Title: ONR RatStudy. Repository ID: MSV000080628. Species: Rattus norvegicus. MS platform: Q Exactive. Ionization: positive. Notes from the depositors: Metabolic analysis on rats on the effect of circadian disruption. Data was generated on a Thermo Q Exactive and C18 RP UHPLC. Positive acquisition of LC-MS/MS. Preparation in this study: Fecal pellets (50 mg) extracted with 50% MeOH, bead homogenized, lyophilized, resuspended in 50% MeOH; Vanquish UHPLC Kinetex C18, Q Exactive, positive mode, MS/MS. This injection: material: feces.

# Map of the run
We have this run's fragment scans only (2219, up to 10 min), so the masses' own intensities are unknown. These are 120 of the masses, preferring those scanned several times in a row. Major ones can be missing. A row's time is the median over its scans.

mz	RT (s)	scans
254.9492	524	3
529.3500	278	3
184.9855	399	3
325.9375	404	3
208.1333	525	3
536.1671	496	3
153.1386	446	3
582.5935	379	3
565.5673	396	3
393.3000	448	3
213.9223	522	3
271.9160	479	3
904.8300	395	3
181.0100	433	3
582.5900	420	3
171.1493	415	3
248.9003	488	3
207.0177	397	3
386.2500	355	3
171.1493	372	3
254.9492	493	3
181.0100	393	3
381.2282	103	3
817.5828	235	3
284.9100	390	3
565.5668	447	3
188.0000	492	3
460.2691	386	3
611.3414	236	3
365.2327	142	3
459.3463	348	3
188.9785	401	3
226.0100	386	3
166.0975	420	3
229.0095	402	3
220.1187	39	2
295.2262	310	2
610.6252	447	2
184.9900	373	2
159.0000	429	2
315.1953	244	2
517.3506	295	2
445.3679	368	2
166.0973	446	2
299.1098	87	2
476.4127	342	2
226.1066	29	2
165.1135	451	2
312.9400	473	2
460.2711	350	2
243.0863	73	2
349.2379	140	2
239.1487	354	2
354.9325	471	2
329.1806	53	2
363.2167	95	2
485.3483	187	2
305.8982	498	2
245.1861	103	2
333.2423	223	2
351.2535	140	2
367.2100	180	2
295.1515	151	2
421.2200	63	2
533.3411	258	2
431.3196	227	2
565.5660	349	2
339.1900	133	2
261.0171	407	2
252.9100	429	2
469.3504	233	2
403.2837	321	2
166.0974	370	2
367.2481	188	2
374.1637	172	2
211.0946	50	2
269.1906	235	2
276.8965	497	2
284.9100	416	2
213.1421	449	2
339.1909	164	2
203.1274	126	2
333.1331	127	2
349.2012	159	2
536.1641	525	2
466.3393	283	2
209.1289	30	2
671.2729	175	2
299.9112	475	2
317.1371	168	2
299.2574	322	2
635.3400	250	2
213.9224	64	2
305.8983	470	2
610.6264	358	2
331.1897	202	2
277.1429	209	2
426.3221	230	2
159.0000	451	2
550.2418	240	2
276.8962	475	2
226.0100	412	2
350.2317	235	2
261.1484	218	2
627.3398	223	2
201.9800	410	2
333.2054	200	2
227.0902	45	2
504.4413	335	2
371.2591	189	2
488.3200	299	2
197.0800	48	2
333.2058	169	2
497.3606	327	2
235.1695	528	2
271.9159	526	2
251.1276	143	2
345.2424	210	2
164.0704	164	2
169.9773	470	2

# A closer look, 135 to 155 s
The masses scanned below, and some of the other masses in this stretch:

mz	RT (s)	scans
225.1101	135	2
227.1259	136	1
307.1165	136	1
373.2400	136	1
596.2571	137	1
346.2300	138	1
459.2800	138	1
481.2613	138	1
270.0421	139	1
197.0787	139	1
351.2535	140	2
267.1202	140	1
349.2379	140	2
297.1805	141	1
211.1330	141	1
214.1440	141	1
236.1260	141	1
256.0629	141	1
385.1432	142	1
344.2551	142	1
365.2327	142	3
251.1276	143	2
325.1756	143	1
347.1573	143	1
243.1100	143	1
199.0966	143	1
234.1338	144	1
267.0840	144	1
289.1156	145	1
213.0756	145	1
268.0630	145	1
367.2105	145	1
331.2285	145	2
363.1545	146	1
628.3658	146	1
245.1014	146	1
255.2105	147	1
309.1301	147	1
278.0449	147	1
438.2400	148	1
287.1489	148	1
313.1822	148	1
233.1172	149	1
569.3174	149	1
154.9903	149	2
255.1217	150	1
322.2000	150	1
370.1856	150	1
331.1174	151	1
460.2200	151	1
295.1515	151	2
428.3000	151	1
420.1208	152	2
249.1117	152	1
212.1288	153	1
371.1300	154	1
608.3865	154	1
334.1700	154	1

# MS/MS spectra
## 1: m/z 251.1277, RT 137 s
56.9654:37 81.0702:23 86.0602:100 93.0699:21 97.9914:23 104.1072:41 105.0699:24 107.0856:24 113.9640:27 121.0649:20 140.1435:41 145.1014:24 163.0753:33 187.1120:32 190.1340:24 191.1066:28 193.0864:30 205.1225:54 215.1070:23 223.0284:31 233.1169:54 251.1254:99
Mass differences fit H2O to 233.1169, CH2O2 to 205.1225, C2H4O2 to 191.1066, CH2O2 + H2O to 187.1120. Fragments with one fitting formula: 145.1014 C11H13+, 107.0856 C8H11+, 105.0699 C8H9+, 104.1072 C5H14NO+, 86.0602 C4H8NO+. Often a marker: 104.1072 (choline); isomers are possible.

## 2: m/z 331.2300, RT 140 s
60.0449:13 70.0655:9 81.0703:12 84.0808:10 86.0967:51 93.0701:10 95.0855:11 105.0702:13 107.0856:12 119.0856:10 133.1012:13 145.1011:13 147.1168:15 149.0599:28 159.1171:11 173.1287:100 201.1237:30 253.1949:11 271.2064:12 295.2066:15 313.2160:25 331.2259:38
Fragments with one fitting formula: 107.0856 C8H11+, 105.0702 C8H9+, 86.0967 C5H12N+, 81.0703 C6H9+, 60.0449 C2H6NO+. Often a marker: 86.0967 (leucine or isoleucine immonium); isomers are possible.

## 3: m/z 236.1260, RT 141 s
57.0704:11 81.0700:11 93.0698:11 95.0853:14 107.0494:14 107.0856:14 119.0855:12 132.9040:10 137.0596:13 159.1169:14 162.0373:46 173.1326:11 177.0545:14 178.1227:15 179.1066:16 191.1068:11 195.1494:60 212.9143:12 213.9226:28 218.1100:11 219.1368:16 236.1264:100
The ion is C11H19NNaO3+. Another ion of the same compound would help confirm this.

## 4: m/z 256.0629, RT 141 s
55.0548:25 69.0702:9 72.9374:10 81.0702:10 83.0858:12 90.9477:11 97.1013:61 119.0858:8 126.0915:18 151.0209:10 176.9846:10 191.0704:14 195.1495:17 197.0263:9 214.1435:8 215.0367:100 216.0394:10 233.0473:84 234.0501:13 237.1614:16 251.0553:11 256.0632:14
Fragments with one fitting formula: 97.1013 C7H13+, 83.0858 C6H11+, 81.0702 C6H9+, 69.0702 C5H9+, 55.0548 C4H7+.

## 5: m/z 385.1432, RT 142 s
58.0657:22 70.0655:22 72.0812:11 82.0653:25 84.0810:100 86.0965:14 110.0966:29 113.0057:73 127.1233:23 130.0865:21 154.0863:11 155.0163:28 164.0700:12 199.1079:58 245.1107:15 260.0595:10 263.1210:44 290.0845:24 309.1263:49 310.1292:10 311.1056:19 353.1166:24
Mass differences fit CH4O to 353.1166. Assigned product ions: 199.1079 C9H15N2O3+, 113.0057 C5H5OS+, 84.0810 C5H10N+. Tentative composition C17H25N2O6S+. Confidence 0.70.

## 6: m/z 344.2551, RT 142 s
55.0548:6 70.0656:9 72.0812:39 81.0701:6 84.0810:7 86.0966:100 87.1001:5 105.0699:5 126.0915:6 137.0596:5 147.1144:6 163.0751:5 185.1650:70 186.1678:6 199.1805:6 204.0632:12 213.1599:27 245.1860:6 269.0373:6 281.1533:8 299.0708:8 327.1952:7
Assigned product ions: 185.1650 C10H21N2O+, 86.0966 C5H12N+, 72.0812 C4H10N+. Ion C17H34N3O4+, likely [M+H]+ of C17H33N3O4; structure open. Confidence 0.95. Likely class: Polypeptides.
Chance of each structure for C17H33N3O4 [M+H]+: 6% Val-Ile-Ile, CCC(C)C(NC(=O)C(NC(=O)C(N)C(C)C)C(C)CC)C(=O)O; 4% Val-Ile-Leu, CCC(C)C(NC(=O)C(N)C(C)C)C(=O)NC(CC(C)C)C(=O)O; 3% Val-Leu-Ile, CCC(C)C(NC(=O)C(CC(C)C)NC(=O)C(N)C(C)C)C(=O)O; 87% other

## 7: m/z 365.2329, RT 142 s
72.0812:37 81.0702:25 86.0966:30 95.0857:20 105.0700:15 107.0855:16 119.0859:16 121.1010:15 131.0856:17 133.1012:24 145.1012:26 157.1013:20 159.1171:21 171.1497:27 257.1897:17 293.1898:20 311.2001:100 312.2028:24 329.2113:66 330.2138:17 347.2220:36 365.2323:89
Mass differences fit H2O to 347.2220, 2 H2O to 329.2113, 3 H2O to 311.2001. Fragments with one fitting formula: 145.1012 C11H13+, 133.1012 C10H13+, 86.0966 C5H12N+, 81.0702 C6H9+, 72.0812 C4H10N+. Often a marker: 86.0966 (leucine or isoleucine immonium); isomers are possible.

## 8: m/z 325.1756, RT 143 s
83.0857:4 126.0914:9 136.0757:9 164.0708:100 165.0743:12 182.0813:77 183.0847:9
Tentative composition C16H25N2O5+. The call may need more than this one scan. Confidence 0.72.

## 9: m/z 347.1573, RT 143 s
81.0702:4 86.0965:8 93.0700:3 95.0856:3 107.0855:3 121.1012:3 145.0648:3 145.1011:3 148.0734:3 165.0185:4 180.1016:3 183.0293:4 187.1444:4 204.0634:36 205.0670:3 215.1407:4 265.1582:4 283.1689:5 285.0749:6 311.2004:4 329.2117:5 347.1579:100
Fragments with one fitting formula: 145.1011 C11H13+, 107.0855 C8H11+, 95.0856 C7H11+, 86.0965 C5H12N+, 81.0702 C6H9+. Often a marker: 86.0965 (leucine or isoleucine immonium); isomers are possible.

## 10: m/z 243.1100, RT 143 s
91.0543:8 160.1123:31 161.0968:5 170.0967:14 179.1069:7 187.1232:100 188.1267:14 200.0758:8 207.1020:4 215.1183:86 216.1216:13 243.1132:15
Ion C14H15N2O2+, likely [M+H]+ of C14H14N2O2; structure open. Confidence 0.83.

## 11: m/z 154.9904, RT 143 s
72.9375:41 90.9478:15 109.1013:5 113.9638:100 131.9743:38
Likely inorganic or metal-containing ion. Confidence 0.80.

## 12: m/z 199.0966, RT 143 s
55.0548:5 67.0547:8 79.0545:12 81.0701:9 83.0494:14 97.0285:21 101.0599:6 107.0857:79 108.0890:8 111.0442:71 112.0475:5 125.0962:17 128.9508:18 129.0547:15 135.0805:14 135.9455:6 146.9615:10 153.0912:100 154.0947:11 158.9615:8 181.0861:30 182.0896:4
Assigned product ions: 181.0861 C10H13O3+, 153.0912 C9H13O2+, 125.0962 C8H13O+, 111.0442 C6H7O2+, 107.0857 C8H11+, 97.0285 C5H5O2+. The ion is C10H15O4+. Confidence 1.00.

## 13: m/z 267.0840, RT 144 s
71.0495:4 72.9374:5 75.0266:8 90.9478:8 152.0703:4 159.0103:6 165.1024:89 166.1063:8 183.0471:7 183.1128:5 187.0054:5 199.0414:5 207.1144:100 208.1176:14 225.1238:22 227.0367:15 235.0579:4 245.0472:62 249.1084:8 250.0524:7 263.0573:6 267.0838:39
Tentative composition C11H16NaO6+. This scan alone may not settle the call. Some main peaks are unassigned, so the spectrum may be mixed.

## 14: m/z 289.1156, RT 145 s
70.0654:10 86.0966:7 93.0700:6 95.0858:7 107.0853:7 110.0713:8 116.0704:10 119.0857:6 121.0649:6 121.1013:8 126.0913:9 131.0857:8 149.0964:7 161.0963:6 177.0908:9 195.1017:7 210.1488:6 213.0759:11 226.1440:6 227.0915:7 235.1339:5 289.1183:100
Ion C13H18N2NaO4+, likely [M+Na]+ of C13H18N2O4; structure open. Another ion of the same compound would help confirm this. Confidence 0.73.

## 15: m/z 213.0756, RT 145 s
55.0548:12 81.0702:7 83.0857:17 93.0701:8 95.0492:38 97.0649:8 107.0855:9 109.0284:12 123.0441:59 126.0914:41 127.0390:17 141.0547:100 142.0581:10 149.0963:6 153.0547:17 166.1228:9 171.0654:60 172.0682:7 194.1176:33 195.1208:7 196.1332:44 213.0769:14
Mass differences fit C2H2O to 171.0654, C2H4O2 to 153.0547. Peaks explained: 171.0654 C8H11O4+, 141.0547 C7H9O3+. Ion C10H13O5+, likely [M+H]+ of C10H12O5; structure open. Confidence 0.75.

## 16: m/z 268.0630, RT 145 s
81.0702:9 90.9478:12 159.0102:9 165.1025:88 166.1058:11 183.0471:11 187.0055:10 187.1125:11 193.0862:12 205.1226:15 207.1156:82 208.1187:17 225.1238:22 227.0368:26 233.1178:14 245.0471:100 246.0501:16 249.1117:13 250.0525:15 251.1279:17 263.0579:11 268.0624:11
Likely metal adduct ion. Confidence 0.61.

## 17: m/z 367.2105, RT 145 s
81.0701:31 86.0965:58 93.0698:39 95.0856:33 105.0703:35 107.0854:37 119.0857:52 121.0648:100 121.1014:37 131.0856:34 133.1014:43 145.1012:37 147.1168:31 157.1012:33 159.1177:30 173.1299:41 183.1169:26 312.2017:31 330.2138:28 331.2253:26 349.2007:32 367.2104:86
Mass differences fit H2O to 349.2007. Fragments with one fitting formula: 145.1012 C11H13+, 133.1014 C10H13+, 119.0857 C9H11+, 93.0698 C7H9+, 86.0965 C5H12N+. Often a marker: 86.0965 (leucine or isoleucine immonium); isomers are possible.

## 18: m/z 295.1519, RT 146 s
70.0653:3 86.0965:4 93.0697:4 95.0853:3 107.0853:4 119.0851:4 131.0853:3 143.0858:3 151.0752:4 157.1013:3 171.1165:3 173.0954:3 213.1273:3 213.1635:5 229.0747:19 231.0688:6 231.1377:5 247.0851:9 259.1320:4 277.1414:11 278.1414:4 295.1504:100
Mass differences fit H2O to 277.1414, 2 H2O to 259.1320. Fragments with one fitting formula: 157.1013 C12H13+, 119.0851 C9H11+, 107.0853 C8H11+, 93.0697 C7H9+, 86.0965 C5H12N+. Often a marker: 86.0965 (leucine or isoleucine immonium); isomers are possible.

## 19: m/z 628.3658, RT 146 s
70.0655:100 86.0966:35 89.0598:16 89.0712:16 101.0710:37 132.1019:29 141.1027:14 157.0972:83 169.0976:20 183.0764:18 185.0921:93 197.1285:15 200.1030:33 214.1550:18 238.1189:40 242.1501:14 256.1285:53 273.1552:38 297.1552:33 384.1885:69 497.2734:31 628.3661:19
Fragments: 185.0921 C8H13N2O3+, 157.0972 C7H13N2O2+, 70.0655 C4H8N+. Ion C28H50N7O9+, likely [M+H]+ of C28H49N7O9; structure open. Confidence 0.95.

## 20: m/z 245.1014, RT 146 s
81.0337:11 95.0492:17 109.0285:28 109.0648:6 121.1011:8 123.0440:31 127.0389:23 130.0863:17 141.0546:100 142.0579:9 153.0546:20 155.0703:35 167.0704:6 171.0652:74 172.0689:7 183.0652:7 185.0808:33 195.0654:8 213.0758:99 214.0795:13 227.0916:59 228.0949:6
Fragments: 227.0916 C11H15O5+, 213.0758 C10H13O5+, 171.0652 C8H11O4+, 141.0546 C7H9O3+. Ion C11H17O6+, likely [M+H]+ of C11H16O6; structure open. Confidence 0.91.

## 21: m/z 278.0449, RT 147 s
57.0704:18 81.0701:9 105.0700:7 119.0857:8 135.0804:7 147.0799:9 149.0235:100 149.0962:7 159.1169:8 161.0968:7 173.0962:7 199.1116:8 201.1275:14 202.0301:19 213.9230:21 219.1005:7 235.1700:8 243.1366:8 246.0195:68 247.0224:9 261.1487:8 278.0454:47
Mass differences fit CH4O to 246.0195. Fragments with one fitting formula: 57.0704 C4H9+. Tentative formulas, best first: C10H14Cl2N3O2+ 0.12.

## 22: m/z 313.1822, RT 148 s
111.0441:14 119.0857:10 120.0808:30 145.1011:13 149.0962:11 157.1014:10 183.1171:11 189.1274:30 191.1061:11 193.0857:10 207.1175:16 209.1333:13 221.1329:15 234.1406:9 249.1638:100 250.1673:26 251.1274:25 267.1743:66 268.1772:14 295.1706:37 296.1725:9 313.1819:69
Mass differences fit H2O to 295.1706. Fragments with one fitting formula: 157.1014 C12H13+, 119.0857 C9H11+.

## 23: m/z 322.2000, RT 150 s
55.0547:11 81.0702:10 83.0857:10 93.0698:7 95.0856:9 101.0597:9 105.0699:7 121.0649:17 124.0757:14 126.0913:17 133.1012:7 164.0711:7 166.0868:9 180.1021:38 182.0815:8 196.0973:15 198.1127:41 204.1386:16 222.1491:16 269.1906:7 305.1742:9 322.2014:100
Peaks explained: 198.1127 C10H16NO3+, 180.1021 C10H14NO2+, 126.0913 C7H12NO+, 121.0649 C8H9O+. Tentative composition C18H28NO4+. Confidence 0.79.

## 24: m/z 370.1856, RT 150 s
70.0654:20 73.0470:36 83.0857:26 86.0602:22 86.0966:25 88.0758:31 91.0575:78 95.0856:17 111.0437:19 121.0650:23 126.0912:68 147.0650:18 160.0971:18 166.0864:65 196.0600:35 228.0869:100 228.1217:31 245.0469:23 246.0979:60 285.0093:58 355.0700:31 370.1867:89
Fragments with one fitting formula: 88.0758 C4H10NO+, 86.0966 C5H12N+, 86.0602 C4H8NO+, 83.0857 C6H11+, 70.0654 C4H8N+. Often a marker: 86.0966 (leucine or isoleucine immonium), 70.0654 (proline immonium); isomers are possible.

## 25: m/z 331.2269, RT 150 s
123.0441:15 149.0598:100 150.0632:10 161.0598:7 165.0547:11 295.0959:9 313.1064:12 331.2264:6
Assigned ions: 149.0598 C9H9O2+, 123.0441 C7H7O2+. The ion is C21H31O3+. Confidence 1.00.
Chance of each structure for C21H30O3 [M+H]+: 35% Bezisterim, C#CC1(O)CCC2C3C(O)C=C4CC(O)CCC4(C)C3CCC21C; 6% 16,17-Epoxypregnenolone, CC(=O)C12OC1CC1C3CC=C4CC(O)CCC4(C)C3CCC12C; 5% Dehydroepiandrosterone acetate, CC(=O)OC1CCC2(C)C(=CCC3C4CCC(=O)C4(C)CCC32)C1; 54% other

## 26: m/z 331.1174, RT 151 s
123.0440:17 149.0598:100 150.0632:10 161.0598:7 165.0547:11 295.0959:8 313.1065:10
Fragments: 313.1065 C18H17O5+, 165.0547 C9H9O3+, 149.0598 C9H9O2+, 123.0440 C7H7O2+. The ion is C18H19O6+. Confidence 1.00. Likely class: Furanoid lignans.

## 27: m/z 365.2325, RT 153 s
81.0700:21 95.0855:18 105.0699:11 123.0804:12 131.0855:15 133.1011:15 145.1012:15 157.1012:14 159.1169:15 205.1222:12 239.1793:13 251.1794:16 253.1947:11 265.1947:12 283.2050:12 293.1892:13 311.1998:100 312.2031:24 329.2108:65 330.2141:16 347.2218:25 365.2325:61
Fragment formulas: 347.2218 C21H31O4+, 329.2108 C21H29O3+, 311.1998 C21H27O2+. The ion is C21H33O5+. Confidence 1.00.

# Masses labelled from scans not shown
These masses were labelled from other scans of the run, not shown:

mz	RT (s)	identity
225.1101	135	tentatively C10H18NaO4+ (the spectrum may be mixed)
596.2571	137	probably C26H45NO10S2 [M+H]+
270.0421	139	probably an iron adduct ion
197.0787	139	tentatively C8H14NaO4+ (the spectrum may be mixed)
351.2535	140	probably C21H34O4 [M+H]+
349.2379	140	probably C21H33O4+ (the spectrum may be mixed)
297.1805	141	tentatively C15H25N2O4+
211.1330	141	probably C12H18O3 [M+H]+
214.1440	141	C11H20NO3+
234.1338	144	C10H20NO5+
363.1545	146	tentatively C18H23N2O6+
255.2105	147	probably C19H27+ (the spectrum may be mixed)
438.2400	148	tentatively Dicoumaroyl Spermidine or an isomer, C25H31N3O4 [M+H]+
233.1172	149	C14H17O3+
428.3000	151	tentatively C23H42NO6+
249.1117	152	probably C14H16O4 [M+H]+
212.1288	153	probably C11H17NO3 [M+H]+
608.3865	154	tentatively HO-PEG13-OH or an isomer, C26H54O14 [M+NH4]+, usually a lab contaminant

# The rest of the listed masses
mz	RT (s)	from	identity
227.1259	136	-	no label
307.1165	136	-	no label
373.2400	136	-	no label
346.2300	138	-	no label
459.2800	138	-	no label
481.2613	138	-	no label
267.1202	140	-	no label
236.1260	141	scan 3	probably C11H19NNaO3+
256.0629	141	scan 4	no label
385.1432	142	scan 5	tentatively C17H25N2O6S+
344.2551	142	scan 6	probably C17H33N3O4 [M+H]+
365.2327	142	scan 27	C21H33O5+
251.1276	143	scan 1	no label
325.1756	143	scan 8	tentatively C16H25N2O5+
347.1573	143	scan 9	no label
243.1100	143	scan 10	probably C14H14N2O2 [M+H]+
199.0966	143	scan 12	C10H15O4+
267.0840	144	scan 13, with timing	probably [M+Na]+ of the molecule that gives 245.1014 (C11H16O6)
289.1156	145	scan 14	probably C13H18N2O4 [M+Na]+
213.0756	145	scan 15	probably C10H12O5 [M+H]+
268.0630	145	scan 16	probably a metal adduct ion
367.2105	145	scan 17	no label
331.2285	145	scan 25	C21H31O3+
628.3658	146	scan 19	probably C28H49N7O9 [M+H]+
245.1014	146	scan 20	probably C11H16O6 [M+H]+
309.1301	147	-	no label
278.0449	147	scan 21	no label
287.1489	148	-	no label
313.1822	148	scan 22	no label
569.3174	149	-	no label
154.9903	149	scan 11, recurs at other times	probably an inorganic or metal-containing ion (perhaps background, or a peak's tail)
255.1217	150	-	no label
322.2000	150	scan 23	tentatively C18H28NO4+
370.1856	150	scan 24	no label
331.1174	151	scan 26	C18H19O6+
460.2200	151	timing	probably [M+Na]+ of the molecule that gives 438.2400 (tentatively Dicoumaroyl Spermidine or an isomer)
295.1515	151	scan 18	no label
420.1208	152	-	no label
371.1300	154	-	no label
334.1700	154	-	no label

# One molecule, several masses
- At 146 s, 2 masses probably come from one molecule, C11H16O6: 245.1014 [M+H]+ and 267.0840 [M+Na]+.
- At 148 s, 2 masses probably come from one molecule, tentatively Dicoumaroyl Spermidine or an isomer (C25H31N3O4): 438.2400 [M+H]+ and 460.2200 [M+Na]+.